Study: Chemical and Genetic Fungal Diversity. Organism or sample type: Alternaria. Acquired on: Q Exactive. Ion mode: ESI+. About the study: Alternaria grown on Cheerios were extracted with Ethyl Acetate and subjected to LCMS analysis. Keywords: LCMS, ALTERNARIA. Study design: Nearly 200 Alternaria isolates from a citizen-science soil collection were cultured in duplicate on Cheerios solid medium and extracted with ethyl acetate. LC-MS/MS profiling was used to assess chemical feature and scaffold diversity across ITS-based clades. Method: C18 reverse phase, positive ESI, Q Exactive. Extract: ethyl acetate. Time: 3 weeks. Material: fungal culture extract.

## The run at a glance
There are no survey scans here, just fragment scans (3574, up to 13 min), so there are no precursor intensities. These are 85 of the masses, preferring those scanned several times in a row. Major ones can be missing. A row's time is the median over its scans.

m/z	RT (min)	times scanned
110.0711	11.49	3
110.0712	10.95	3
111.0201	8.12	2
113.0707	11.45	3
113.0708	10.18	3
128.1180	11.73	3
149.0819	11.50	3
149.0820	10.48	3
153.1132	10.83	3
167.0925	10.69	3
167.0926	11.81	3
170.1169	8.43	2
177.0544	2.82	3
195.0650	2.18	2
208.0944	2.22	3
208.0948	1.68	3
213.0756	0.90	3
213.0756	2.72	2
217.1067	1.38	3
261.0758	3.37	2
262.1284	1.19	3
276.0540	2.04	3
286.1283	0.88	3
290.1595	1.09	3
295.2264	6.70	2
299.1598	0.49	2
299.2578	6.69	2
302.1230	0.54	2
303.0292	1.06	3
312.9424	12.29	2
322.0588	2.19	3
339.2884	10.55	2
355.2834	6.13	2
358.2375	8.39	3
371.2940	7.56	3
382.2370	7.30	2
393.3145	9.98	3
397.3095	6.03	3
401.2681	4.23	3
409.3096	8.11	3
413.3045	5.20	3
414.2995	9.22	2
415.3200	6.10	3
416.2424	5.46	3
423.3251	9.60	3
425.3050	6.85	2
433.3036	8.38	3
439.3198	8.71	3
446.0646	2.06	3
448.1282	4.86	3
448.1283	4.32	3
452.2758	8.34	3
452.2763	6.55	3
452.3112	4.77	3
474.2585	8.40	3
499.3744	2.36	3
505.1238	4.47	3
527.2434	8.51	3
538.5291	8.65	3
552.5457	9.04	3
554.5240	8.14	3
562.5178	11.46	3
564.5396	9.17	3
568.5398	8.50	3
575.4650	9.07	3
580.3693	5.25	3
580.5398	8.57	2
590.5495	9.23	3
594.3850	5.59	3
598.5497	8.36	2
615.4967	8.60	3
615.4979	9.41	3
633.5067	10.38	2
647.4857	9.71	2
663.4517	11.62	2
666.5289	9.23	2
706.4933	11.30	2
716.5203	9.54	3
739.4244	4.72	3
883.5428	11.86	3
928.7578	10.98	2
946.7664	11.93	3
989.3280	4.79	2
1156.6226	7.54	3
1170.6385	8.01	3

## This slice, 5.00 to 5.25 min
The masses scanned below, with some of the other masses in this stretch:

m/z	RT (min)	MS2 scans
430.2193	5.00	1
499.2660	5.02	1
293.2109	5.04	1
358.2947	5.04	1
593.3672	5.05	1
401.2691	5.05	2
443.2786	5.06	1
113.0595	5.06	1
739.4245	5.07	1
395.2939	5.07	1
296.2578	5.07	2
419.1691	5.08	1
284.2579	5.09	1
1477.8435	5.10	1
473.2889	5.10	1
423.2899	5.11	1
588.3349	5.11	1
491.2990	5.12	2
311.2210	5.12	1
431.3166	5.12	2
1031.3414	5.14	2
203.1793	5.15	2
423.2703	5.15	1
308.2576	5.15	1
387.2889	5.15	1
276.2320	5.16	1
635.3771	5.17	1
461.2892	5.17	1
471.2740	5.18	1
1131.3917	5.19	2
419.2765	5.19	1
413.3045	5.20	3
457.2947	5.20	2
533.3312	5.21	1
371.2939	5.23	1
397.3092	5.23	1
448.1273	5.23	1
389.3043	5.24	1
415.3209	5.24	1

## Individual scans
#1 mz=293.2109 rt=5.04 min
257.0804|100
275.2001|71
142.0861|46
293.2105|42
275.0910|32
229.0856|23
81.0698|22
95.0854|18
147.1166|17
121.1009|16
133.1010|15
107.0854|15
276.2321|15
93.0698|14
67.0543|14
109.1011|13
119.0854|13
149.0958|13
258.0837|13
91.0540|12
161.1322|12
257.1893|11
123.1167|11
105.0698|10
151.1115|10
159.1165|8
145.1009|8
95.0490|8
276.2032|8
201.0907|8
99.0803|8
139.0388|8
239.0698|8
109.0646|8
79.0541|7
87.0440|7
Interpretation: Ion formula C18H29O3+; adduct and structure open.
Fragment ions: m/z 67.0543 C5H7+; m/z 79.0541 C6H7+; m/z 81.0698 C6H9+; m/z 87.0440 C4H7O2+; m/z 91.0540 C7H7+; m/z 93.0698 C7H9+; m/z 95.0490 C6H7O+ loss of C12H22O2; m/z 95.0854 C7H11+ loss of C11H18O3; m/z 99.0803 C6H11O+ loss of C12H18O2; m/z 105.0698 C8H9+ loss of C10H20O3; m/z 107.0854 C8H11+ loss of C10H18O3; m/z 109.0646 C7H9O+ loss of C11H20O2; m/z 109.1011 C8H13+ loss of C10H16O3; m/z 119.0854 C9H11+ loss of C9H18O3; m/z 123.1167 C9H15+ loss of C9H14O3; m/z 133.1010 C10H13+ loss of C8H16O3; m/z 139.0388 C7H7O3+ loss of C11H22; m/z 145.1009 C11H13+ loss of C7H16O3; m/z 147.1166 C11H15+ loss of C7H14O3; m/z 149.0958 C10H13O+ loss of C8H16O2; m/z 151.1115 C10H15O+ loss of C8H14O2; m/z 159.1165 C12H15+ loss of C6H14O3; m/z 161.1322 C12H17+ loss of C6H12O3; m/z 257.1893 C18H25O+ loss of 2 H2O; m/z 275.2001 C18H27O2+ loss of H2O; m/z 293.2105 C18H29O3+ (precursor)

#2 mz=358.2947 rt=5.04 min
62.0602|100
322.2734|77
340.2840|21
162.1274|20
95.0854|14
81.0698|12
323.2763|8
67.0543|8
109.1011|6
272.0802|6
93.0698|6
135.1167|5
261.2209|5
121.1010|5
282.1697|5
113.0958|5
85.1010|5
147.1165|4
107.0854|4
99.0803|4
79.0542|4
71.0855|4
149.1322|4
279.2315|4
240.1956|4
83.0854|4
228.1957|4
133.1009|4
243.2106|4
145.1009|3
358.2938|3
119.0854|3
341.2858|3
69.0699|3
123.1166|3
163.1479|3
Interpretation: Ion formula C20H40NO4+; adduct and structure open.
Fragment ions: m/z 62.0602 C2H8NO+; m/z 67.0543 C5H7+; m/z 71.0855 C5H11+; m/z 79.0542 C6H7+; m/z 81.0698 C6H9+; m/z 85.1010 C6H13+; m/z 93.0698 C7H9+; m/z 95.0854 C7H11+; m/z 99.0803 C6H11O+; m/z 107.0854 C8H11+; m/z 109.1011 C8H13+; m/z 113.0958 C7H13O+; m/z 135.1167 C10H15+; m/z 147.1165 C11H15+; m/z 149.1322 C11H17+; m/z 162.1274 C11H16N+; m/z 261.2209 C18H29O+; m/z 279.2315 C18H31O2+; m/z 322.2734 C20H36NO2+ loss of 2 H2O; m/z 340.2840 C20H38NO3+ loss of H2O; m/z 358.2938 C20H40NO4+ (precursor)

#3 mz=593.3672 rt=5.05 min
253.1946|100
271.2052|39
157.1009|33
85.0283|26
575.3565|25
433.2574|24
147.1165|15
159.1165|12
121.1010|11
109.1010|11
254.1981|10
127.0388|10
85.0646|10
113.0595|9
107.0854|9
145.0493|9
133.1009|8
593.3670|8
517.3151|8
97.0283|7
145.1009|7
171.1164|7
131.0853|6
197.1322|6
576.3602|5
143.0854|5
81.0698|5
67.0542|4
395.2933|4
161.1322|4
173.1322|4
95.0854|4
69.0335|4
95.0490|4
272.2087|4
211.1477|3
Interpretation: Ion formula C33H53O9+; adduct and structure open. Likely class: Steroids and steroid derivatives.
Fragment ions: m/z 67.0542 C5H7+; m/z 81.0698 C6H9+; m/z 85.0283 C4H5O2+; m/z 85.0646 C5H9O+; m/z 95.0854 C7H11+; m/z 97.0283 C5H5O2+; m/z 107.0854 C8H11+; m/z 109.1010 C8H13+; m/z 113.0595 C6H9O2+; m/z 127.0388 C6H7O3+; m/z 131.0853 C10H11+; m/z 133.1009 C10H13+; m/z 143.0854 C11H11+; m/z 145.0493 C6H9O4+; m/z 145.1009 C11H13+; m/z 147.1165 C11H15+; m/z 157.1009 C12H13+; m/z 159.1165 C12H15+; m/z 161.1322 C12H17+; m/z 171.1164 C13H15+; m/z 173.1322 C13H17+; m/z 197.1322 C15H17+; m/z 253.1946 C19H25+; m/z 271.2052 C19H27O+; m/z 395.2933 C27H39O2+ loss of C6H14O7; m/z 433.2574 C25H37O6+ loss of C8H16O3; m/z 517.3151 C30H45O7+ loss of C3H8O2; m/z 575.3565 C33H51O8+ loss of H2O; m/z 593.3670 C33H53O9+ (precursor)

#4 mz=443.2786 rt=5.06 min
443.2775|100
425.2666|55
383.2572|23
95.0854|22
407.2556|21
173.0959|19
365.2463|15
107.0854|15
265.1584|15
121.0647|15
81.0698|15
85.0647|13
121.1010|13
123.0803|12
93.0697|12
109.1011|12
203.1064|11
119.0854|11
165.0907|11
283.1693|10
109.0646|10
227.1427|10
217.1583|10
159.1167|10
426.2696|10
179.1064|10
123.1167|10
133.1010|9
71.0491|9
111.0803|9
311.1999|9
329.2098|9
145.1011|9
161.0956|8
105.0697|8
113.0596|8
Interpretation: Ion formula C27H39O5+; adduct and structure open.
Fragment ions: m/z 71.0491 C4H7O+; m/z 81.0698 C6H9+; m/z 85.0647 C5H9O+; m/z 93.0697 C7H9+; m/z 95.0854 C7H11+; m/z 105.0697 C8H9+; m/z 107.0854 C8H11+; m/z 109.0646 C7H9O+; m/z 109.1011 C8H13+; m/z 111.0803 C7H11O+; m/z 113.0596 C6H9O2+; m/z 119.0854 C9H11+; m/z 121.0647 C8H9O+; m/z 123.0803 C8H11O+; m/z 123.1167 C9H15+; m/z 133.1010 C10H13+; m/z 145.1011 C11H13+; m/z 159.1167 C12H15+; m/z 161.0956 C11H13O+; m/z 165.0907 C10H13O2+; m/z 173.0959 C12H13O+; m/z 179.1064 C11H15O2+; m/z 203.1064 C13H15O2+; m/z 217.1583 C15H21O+; m/z 227.1427 C16H19O+; m/z 265.1584 C19H21O+ loss of C8H18O4; m/z 283.1693 C19H23O2+ loss of C8H16O3; m/z 311.1999 C21H27O2+ loss of C6H12O3; m/z 329.2098 C21H29O3+ loss of C6H10O2; m/z 365.2463 C25H33O2+ loss of C2H6O3; m/z 383.2572 C25H35O3+ loss of C2H4O2; m/z 425.2666 C27H37O4+ loss of H2O; m/z 443.2775 C27H39O5+ (precursor)

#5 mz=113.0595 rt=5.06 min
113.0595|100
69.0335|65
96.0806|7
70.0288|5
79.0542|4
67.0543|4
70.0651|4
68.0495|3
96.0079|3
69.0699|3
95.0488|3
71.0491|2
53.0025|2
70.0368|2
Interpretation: [M+H-H2O]+ of C6H10O3; best candidate, uncertain: (Hydroxyethyl)methacrylate, C=C(C)C(=O)OCCO.
Fragment ions: m/z 67.0543 C5H7+ loss of CH2O2; m/z 69.0335 C4H5O+ loss of C2H4O; m/z 69.0699 C5H9+ loss of CO2; m/z 113.0595 C6H9O2+ (precursor)
Ranked candidates for C6H10O3 [M+H-H2O]+: 67% (Hydroxyethyl)methacrylate, C=C(C)C(=O)OCCO; 33% something else

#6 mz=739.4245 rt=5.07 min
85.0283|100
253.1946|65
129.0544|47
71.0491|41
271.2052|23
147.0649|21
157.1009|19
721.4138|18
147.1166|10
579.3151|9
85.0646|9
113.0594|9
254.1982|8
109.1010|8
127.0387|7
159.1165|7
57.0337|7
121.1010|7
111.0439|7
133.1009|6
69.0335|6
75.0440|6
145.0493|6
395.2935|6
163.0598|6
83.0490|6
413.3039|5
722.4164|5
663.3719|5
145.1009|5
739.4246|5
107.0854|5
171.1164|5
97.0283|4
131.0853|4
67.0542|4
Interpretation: [M+H]+ of C39H62O13; a weak lead is CC1OC(OC2C(OC3CCC4(C)C(=CCC5C4CCC4(C)C5CC5OC6(CCC(CO)CO6)C(C)C54)C3)OC(CO)C(O)C2O)C(O)C(O)C1O or something close to it. Likely class: Steroids and steroid derivatives.
Fragment ions: m/z 57.0337 C3H5O+; m/z 67.0542 C5H7+; m/z 69.0335 C4H5O+; m/z 71.0491 C4H7O+; m/z 75.0440 C3H7O2+; m/z 83.0490 C5H7O+; m/z 85.0283 C4H5O2+; m/z 85.0646 C5H9O+; m/z 97.0283 C5H5O2+; m/z 107.0854 C8H11+; m/z 109.1010 C8H13+; m/z 111.0439 C6H7O2+; m/z 113.0594 C6H9O2+; m/z 127.0387 C6H7O3+; m/z 129.0544 C6H9O3+; m/z 131.0853 C10H11+; m/z 133.1009 C10H13+; m/z 145.0493 C6H9O4+; m/z 145.1009 C11H13+; m/z 147.0649 C6H11O4+; m/z 147.1166 C11H15+; m/z 157.1009 C12H13+; m/z 159.1165 C12H15+; m/z 163.0598 C6H11O5+; m/z 171.1164 C13H15+; m/z 253.1946 C19H25+; m/z 271.2052 C19H27O+; m/z 395.2935 C27H39O2+; m/z 413.3039 C27H41O3+; m/z 579.3151 C31H47O10+ loss of C8H16O3; m/z 663.3719 C36H55O11+ loss of C3H8O2; m/z 721.4138 C39H61O12+ loss of H2O; m/z 739.4246 C39H63O13+ (precursor)

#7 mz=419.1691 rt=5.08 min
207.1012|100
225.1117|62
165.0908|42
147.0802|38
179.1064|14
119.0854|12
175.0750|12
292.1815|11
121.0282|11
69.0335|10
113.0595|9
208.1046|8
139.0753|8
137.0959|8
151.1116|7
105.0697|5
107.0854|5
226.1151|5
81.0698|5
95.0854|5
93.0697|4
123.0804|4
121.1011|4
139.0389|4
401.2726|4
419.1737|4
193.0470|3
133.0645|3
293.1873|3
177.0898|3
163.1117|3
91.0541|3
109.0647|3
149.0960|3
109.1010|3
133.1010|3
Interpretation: Likely formula C22H26O8 ([M+H]+, ion C22H27O8+).
Fragment ions: m/z 69.0335 C4H5O+; m/z 81.0698 C6H9+; m/z 95.0854 C7H11+; m/z 105.0697 C8H9+; m/z 107.0854 C8H11+; m/z 113.0595 C6H9O2+; m/z 119.0854 C9H11+; m/z 121.0282 C7H5O2+; m/z 137.0959 C9H13O+; m/z 139.0753 C8H11O2+; m/z 147.0802 C10H11O+; m/z 151.1116 C10H15O+; m/z 165.0908 C10H13O2+; m/z 175.0750 C11H11O2+; m/z 179.1064 C11H15O2+; m/z 207.1012 C12H15O3+; m/z 225.1117 C12H17O4+ loss of C10H10O4; m/z 419.1737 C22H27O8+ (precursor)

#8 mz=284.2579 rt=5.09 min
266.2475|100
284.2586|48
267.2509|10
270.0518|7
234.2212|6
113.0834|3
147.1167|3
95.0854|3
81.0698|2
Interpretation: Likely formula C17H33NO2 ([M+H]+, ion C17H34NO2+).
Fragment ions: m/z 234.2212 C16H28N+; m/z 266.2475 C17H32NO+ loss of H2O; m/z 284.2586 C17H34NO2+ (precursor)

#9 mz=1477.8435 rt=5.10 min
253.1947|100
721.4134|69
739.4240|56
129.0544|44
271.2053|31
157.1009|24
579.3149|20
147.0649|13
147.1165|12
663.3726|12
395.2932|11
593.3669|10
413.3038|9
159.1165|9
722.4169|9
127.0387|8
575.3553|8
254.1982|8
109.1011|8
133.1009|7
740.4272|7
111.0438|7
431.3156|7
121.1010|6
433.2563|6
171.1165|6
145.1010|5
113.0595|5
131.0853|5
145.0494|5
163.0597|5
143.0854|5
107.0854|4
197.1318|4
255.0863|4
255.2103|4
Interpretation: Appears at about the same time as scan 6, and together they fit one molecule, C39H62O13, as [M+H]+ there and [2M+H]+ here. So this ion is probably C78H125O26+.
Fragment ions: m/z 107.0854 C8H11+; m/z 109.1011 C8H13+; m/z 111.0438 C6H7O2+; m/z 113.0595 C6H9O2+; m/z 127.0387 C6H7O3+; m/z 129.0544 C6H9O3+; m/z 131.0853 C10H11+; m/z 133.1009 C10H13+; m/z 143.0854 C11H11+; m/z 145.0494 C6H9O4+; m/z 145.1010 C11H13+; m/z 147.0649 C6H11O4+; m/z 147.1165 C11H15+; m/z 157.1009 C12H13+; m/z 159.1165 C12H15+; m/z 163.0597 C6H11O5+; m/z 171.1165 C13H15+; m/z 197.1318 C15H17+; m/z 253.1947 C19H25+; m/z 271.2053 C19H27O+; m/z 395.2932 C27H39O2+; m/z 413.3038 C27H41O3+; m/z 431.3156 C27H43O4+; m/z 433.2563 C25H37O6+

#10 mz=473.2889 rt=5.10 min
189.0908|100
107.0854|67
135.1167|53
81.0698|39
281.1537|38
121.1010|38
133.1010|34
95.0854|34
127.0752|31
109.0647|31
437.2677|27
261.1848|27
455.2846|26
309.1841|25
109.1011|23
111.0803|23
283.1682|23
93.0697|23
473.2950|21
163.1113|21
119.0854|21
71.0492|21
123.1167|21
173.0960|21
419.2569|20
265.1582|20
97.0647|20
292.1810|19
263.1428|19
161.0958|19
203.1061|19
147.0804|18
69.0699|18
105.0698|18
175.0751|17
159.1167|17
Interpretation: Ion formula C28H41O6+; adduct and structure open.
Fragment ions: m/z 69.0699 C5H9+; m/z 71.0492 C4H7O+; m/z 81.0698 C6H9+; m/z 93.0697 C7H9+; m/z 95.0854 C7H11+; m/z 97.0647 C6H9O+; m/z 105.0698 C8H9+; m/z 107.0854 C8H11+; m/z 109.0647 C7H9O+; m/z 109.1011 C8H13+; m/z 111.0803 C7H11O+; m/z 119.0854 C9H11+; m/z 123.1167 C9H15+; m/z 127.0752 C7H11O2+; m/z 133.1010 C10H13+; m/z 135.1167 C10H15+; m/z 147.0804 C10H11O+; m/z 159.1167 C12H15+; m/z 161.0958 C11H13O+; m/z 163.1113 C11H15O+; m/z 173.0960 C12H13O+; m/z 175.0751 C11H11O2+; m/z 189.0908 C12H13O2+; m/z 203.1061 C13H15O2+; m/z 261.1848 C17H25O2+; m/z 265.1582 C19H21O+; m/z 281.1537 C19H21O2+ loss of C9H20O4; m/z 283.1682 C19H23O2+ loss of C9H18O4; m/z 292.1810 C21H24O+•; m/z 309.1841 C21H25O2+ loss of C7H16O4; m/z 419.2569 C28H35O3+ loss of 3 H2O; m/z 437.2677 C28H37O4+ loss of 2 H2O

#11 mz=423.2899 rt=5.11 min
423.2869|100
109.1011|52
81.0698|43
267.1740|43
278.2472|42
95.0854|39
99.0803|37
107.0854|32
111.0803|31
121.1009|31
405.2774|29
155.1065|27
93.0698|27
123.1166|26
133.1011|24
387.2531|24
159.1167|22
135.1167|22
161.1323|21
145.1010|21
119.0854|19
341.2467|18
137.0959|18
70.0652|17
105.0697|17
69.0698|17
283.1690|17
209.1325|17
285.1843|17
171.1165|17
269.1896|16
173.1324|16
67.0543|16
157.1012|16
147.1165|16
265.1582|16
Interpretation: By mass alone: 173.1324 C13H17+, 171.1165 C13H15+, 161.1323 C12H17+, 159.1167 C12H15+, 157.1012 C12H13+, 155.1065 C9H15O2+, 147.1165 C11H15+, 145.1010 C11H13+, 137.0959 C9H13O+, 135.1167 C10H15+, 133.1011 C10H13+, 123.1166 C9H15+, 119.0854 C9H11+, 111.0803 C7H11O+, 109.1011 C8H13+, 107.0854 C8H11+, 105.0697 C8H9+, 99.0803 C6H11O+, 95.0854 C7H11+, 93.0698 C7H9+, 81.0698 C6H9+, 70.0652 C4H8N+, 69.0698 C5H9+, 67.0543 C5H7+. Commonly read as 70.0652 (proline immonium), though other structures fit. No confident formula. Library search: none.

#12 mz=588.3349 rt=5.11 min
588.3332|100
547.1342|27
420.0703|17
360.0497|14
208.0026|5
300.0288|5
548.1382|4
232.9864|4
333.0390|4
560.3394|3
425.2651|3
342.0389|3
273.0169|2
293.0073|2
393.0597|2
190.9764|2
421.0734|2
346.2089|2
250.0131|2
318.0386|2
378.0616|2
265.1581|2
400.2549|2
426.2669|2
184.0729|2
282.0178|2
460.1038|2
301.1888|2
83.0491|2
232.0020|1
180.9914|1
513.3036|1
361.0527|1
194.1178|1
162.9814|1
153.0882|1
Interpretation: Ion formula C28H47N5NaO7+; adduct and structure open. This scan alone may not settle the call.

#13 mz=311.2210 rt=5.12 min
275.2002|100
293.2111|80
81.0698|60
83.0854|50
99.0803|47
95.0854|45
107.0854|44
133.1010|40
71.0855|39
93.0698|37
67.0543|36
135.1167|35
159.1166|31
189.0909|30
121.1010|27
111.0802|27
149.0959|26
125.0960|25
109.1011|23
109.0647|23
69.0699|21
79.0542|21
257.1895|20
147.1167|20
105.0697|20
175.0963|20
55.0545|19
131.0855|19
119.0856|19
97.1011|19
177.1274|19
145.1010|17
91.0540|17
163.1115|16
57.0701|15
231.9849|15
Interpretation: Ion formula C18H31O4+; adduct and structure open.
Fragment ions: m/z 55.0545 C4H7+; m/z 57.0701 C4H9+; m/z 67.0543 C5H7+; m/z 69.0699 C5H9+; m/z 71.0855 C5H11+; m/z 79.0542 C6H7+; m/z 81.0698 C6H9+; m/z 83.0854 C6H11+; m/z 91.0540 C7H7+; m/z 93.0698 C7H9+; m/z 95.0854 C7H11+; m/z 97.1011 C7H13+; m/z 99.0803 C6H11O+; m/z 105.0697 C8H9+; m/z 107.0854 C8H11+; m/z 109.0647 C7H9O+; m/z 109.1011 C8H13+; m/z 111.0802 C7H11O+; m/z 119.0856 C9H11+ loss of C9H20O4; m/z 125.0960 C8H13O+ loss of C10H18O3; m/z 131.0855 C10H11+; m/z 133.1010 C10H13+ loss of C8H18O4; m/z 135.1167 C10H15+ loss of C8H16O4; m/z 145.1010 C11H13+; m/z 147.1167 C11H15+ loss of C7H16O4; m/z 149.0959 C10H13O+ loss of C8H18O3; m/z 159.1166 C12H15+; m/z 163.1115 C11H15O+ loss of C7H16O3; m/z 175.0963 C8H15O4+ loss of C10H16; m/z 177.1274 C12H17O+ loss of C6H14O3; m/z 257.1895 C18H25O+ loss of 3 H2O; m/z 275.2002 C18H27O2+ loss of 2 H2O; m/z 293.2111 C18H29O3+ loss of H2O

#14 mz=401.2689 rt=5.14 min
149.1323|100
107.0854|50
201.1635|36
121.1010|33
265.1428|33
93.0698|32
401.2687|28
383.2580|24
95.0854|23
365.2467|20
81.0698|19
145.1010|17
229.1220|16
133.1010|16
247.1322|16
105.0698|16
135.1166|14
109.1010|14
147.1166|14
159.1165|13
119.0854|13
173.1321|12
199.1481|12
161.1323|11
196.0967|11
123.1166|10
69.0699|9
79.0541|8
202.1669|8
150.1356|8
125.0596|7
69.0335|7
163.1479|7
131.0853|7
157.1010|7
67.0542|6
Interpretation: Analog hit: terpestacin | CC1=CCC2(C)C(=O)C(O)=C(C(C)CO)C2CC=C(C)C(O)CCC(C)=CCC1 | [M+H-H2O]+ | delta +15.9949 | +O. (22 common, 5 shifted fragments) That gives C25H37O4+. Treat the relationship as a lead only.
Fragment ions: m/z 81.0698 C6H9+; m/z 93.0698 C7H9+; m/z 95.0854 C7H11+; m/z 105.0698 C8H9+; m/z 107.0854 C8H11+; m/z 109.1010 C8H13+; m/z 119.0854 C9H11+; m/z 123.1166 C9H15+; m/z 133.1010 C10H13+; m/z 135.1166 C10H15+; m/z 145.1010 C11H13+; m/z 147.1166 C11H15+; m/z 149.1323 C11H17+; m/z 157.1010 C12H13+; m/z 159.1165 C12H15+; m/z 161.1323 C12H17+; m/z 163.1479 C12H19+; m/z 173.1321 C13H17+; m/z 201.1635 C15H21+; m/z 229.1220 C15H17O2+ loss of C10H20O2; m/z 247.1322 C15H19O3+ loss of C10H18O; m/z 365.2467 C25H33O2+ loss of 2 H2O; m/z 383.2580 C25H35O3+ loss of H2O; m/z 401.2687 C25H37O4+ (precursor)

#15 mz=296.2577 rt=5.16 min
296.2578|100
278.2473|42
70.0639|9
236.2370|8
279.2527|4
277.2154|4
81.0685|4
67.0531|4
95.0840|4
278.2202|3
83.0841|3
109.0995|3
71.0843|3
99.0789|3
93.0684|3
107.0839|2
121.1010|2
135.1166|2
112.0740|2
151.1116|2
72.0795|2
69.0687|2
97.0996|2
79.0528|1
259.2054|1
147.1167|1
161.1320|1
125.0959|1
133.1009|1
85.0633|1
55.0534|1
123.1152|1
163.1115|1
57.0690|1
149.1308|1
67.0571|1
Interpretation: Ion formula C18H34NO2+; adduct and structure open. This scan alone may not settle the call.
Fragment ions: m/z 135.1166 C10H15+ loss of C8H19NO2; m/z 151.1116 C10H15O+ loss of C8H19NO; m/z 236.2370 C16H30N+ loss of C2H4O2; m/z 278.2473 C18H32NO+ loss of H2O; m/z 296.2578 C18H34NO2+ (precursor)

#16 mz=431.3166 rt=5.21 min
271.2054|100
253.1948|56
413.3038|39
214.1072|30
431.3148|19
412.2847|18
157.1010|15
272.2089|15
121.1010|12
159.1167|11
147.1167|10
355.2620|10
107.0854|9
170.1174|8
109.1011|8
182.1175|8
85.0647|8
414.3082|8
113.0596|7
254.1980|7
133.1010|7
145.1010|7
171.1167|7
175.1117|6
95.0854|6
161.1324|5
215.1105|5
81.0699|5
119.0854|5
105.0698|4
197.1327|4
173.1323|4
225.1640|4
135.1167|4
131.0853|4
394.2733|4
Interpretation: Likely formula C27H42O4 ([M+H]+, ion C27H43O4+). Likely class: Steroids and steroid derivatives.
Fragment ions: m/z 81.0699 C6H9+; m/z 85.0647 C5H9O+; m/z 95.0854 C7H11+; m/z 105.0698 C8H9+; m/z 107.0854 C8H11+; m/z 109.1011 C8H13+; m/z 113.0596 C6H9O2+; m/z 119.0854 C9H11+; m/z 133.1010 C10H13+; m/z 145.1010 C11H13+; m/z 147.1167 C11H15+; m/z 157.1010 C12H13+; m/z 159.1167 C12H15+; m/z 161.1324 C12H17+; m/z 171.1167 C13H15+; m/z 173.1323 C13H17+; m/z 175.1117 C12H15O+; m/z 197.1327 C15H17+; m/z 253.1948 C19H25+ loss of C8H18O4; m/z 271.2054 C19H27O+ loss of C8H16O3; m/z 355.2620 C24H35O2+ loss of C3H8O2; m/z 413.3038 C27H41O3+ loss of H2O; m/z 431.3148 C27H43O4+ (precursor)

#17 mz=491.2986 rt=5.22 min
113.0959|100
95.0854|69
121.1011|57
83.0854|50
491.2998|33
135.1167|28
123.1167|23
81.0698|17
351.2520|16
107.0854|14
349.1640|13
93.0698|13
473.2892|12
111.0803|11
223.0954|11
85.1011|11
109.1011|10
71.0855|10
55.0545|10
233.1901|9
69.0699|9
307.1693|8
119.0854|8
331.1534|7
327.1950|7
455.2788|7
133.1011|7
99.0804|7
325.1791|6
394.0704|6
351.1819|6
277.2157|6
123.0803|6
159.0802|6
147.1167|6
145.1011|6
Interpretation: Ion formula C28H43O7+; adduct and structure open.
Fragment ions: m/z 55.0545 C4H7+; m/z 69.0699 C5H9+; m/z 71.0855 C5H11+; m/z 81.0698 C6H9+; m/z 83.0854 C6H11+; m/z 85.1011 C6H13+; m/z 93.0698 C7H9+; m/z 95.0854 C7H11+; m/z 99.0804 C6H11O+; m/z 107.0854 C8H11+; m/z 109.1011 C8H13+; m/z 111.0803 C7H11O+; m/z 113.0959 C7H13O+; m/z 119.0854 C9H11+; m/z 123.0803 C8H11O+; m/z 123.1167 C9H15+; m/z 133.1011 C10H13+; m/z 135.1167 C10H15+; m/z 145.1011 C11H13+; m/z 147.1167 C11H15+; m/z 159.0802 C11H11O+; m/z 223.0954 C12H15O4+; m/z 233.1901 C16H25O+; m/z 277.2157 C18H29O2+; m/z 327.1950 C21H27O3+ loss of C7H16O4; m/z 331.1534 C19H23O5+ loss of C9H20O2; m/z 349.1640 C19H25O6+ loss of C9H18O; m/z 351.2520 C21H35O4+ loss of C7H8O3; m/z 455.2788 C28H39O5+ loss of 2 H2O; m/z 473.2892 C28H41O6+ loss of H2O; m/z 491.2998 C28H43O7+ (precursor)

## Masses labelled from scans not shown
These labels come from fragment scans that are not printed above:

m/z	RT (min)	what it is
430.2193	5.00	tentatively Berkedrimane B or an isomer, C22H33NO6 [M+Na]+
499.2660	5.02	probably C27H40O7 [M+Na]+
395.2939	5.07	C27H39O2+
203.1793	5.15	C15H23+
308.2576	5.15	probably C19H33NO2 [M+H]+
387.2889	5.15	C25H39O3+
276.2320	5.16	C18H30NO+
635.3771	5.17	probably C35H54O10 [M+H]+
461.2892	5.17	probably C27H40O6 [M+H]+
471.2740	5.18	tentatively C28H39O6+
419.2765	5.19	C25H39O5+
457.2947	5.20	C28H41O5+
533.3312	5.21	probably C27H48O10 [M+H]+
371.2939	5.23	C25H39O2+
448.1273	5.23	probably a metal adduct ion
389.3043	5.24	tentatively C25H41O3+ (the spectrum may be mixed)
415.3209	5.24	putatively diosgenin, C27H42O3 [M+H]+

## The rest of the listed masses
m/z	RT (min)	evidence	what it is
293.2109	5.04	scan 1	C18H29O3+
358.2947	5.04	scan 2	C20H40NO4+
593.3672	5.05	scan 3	C33H53O9+
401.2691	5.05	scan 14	C25H37O4+
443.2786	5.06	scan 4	C27H39O5+
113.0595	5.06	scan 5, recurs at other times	tentatively (Hydroxyethyl)methacrylate, C6H10O3 [M+H-H2O]+, usually a lab contaminant (perhaps background, or a peak's tail)
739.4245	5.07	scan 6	tentatively CC1OC(OC2C(OC3CCC4(C)C(=CCC5C4CCC4(C)C5CC5OC6(CCC(CO)CO6)C(C)C54)C3)OC(CO)C(O)C2O)C(O)C(O)C1O or an isomer, C39H62O13 [M+H]+
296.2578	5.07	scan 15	probably C18H34NO2+
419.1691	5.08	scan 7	probably C22H26O8 [M+H]+
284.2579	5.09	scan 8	probably C17H33NO2 [M+H]+
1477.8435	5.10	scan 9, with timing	probably [2M+H]+ of the molecule that gives 739.4245 (C39H62O13)
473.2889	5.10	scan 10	C28H41O6+
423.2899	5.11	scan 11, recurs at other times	no label (perhaps background, or a peak's tail)
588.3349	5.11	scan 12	probably C28H47N5NaO7+
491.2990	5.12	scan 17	C28H43O7+
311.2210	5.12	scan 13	C18H31O4+
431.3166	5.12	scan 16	probably C27H42O4 [M+H]+
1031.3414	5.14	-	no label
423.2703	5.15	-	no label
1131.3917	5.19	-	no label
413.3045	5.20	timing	probably [M+H-H2O]+ of the molecule that gives 431.3166 (C27H42O4)
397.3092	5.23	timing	probably [M+H-H2O]+ of the molecule that gives 415.3209 (putatively diosgenin)

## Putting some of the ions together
- At 5.07 min, 2 masses probably come from one molecule, tentatively CC1OC(OC2C(OC3CCC4(C)C(=CCC5C4CCC4(C)C5CC5OC6(CCC(CO)CO6)C(C)C54)C3)OC(CO)C(O)C2O)C(O)C(O)C1O or an isomer (C39H62O13): 739.4245 [M+H]+ and 1477.8435 [2M+H]+.
- At 5.12 min, 2 masses probably come from one molecule, C27H42O4: 431.3166 [M+H]+ and 413.3045 [M+H-H2O]+.
- At 5.24 min, 2 masses probably come from one molecule, putatively diosgenin (C27H42O3): 415.3209 [M+H]+ and 397.3092 [M+H-H2O]+.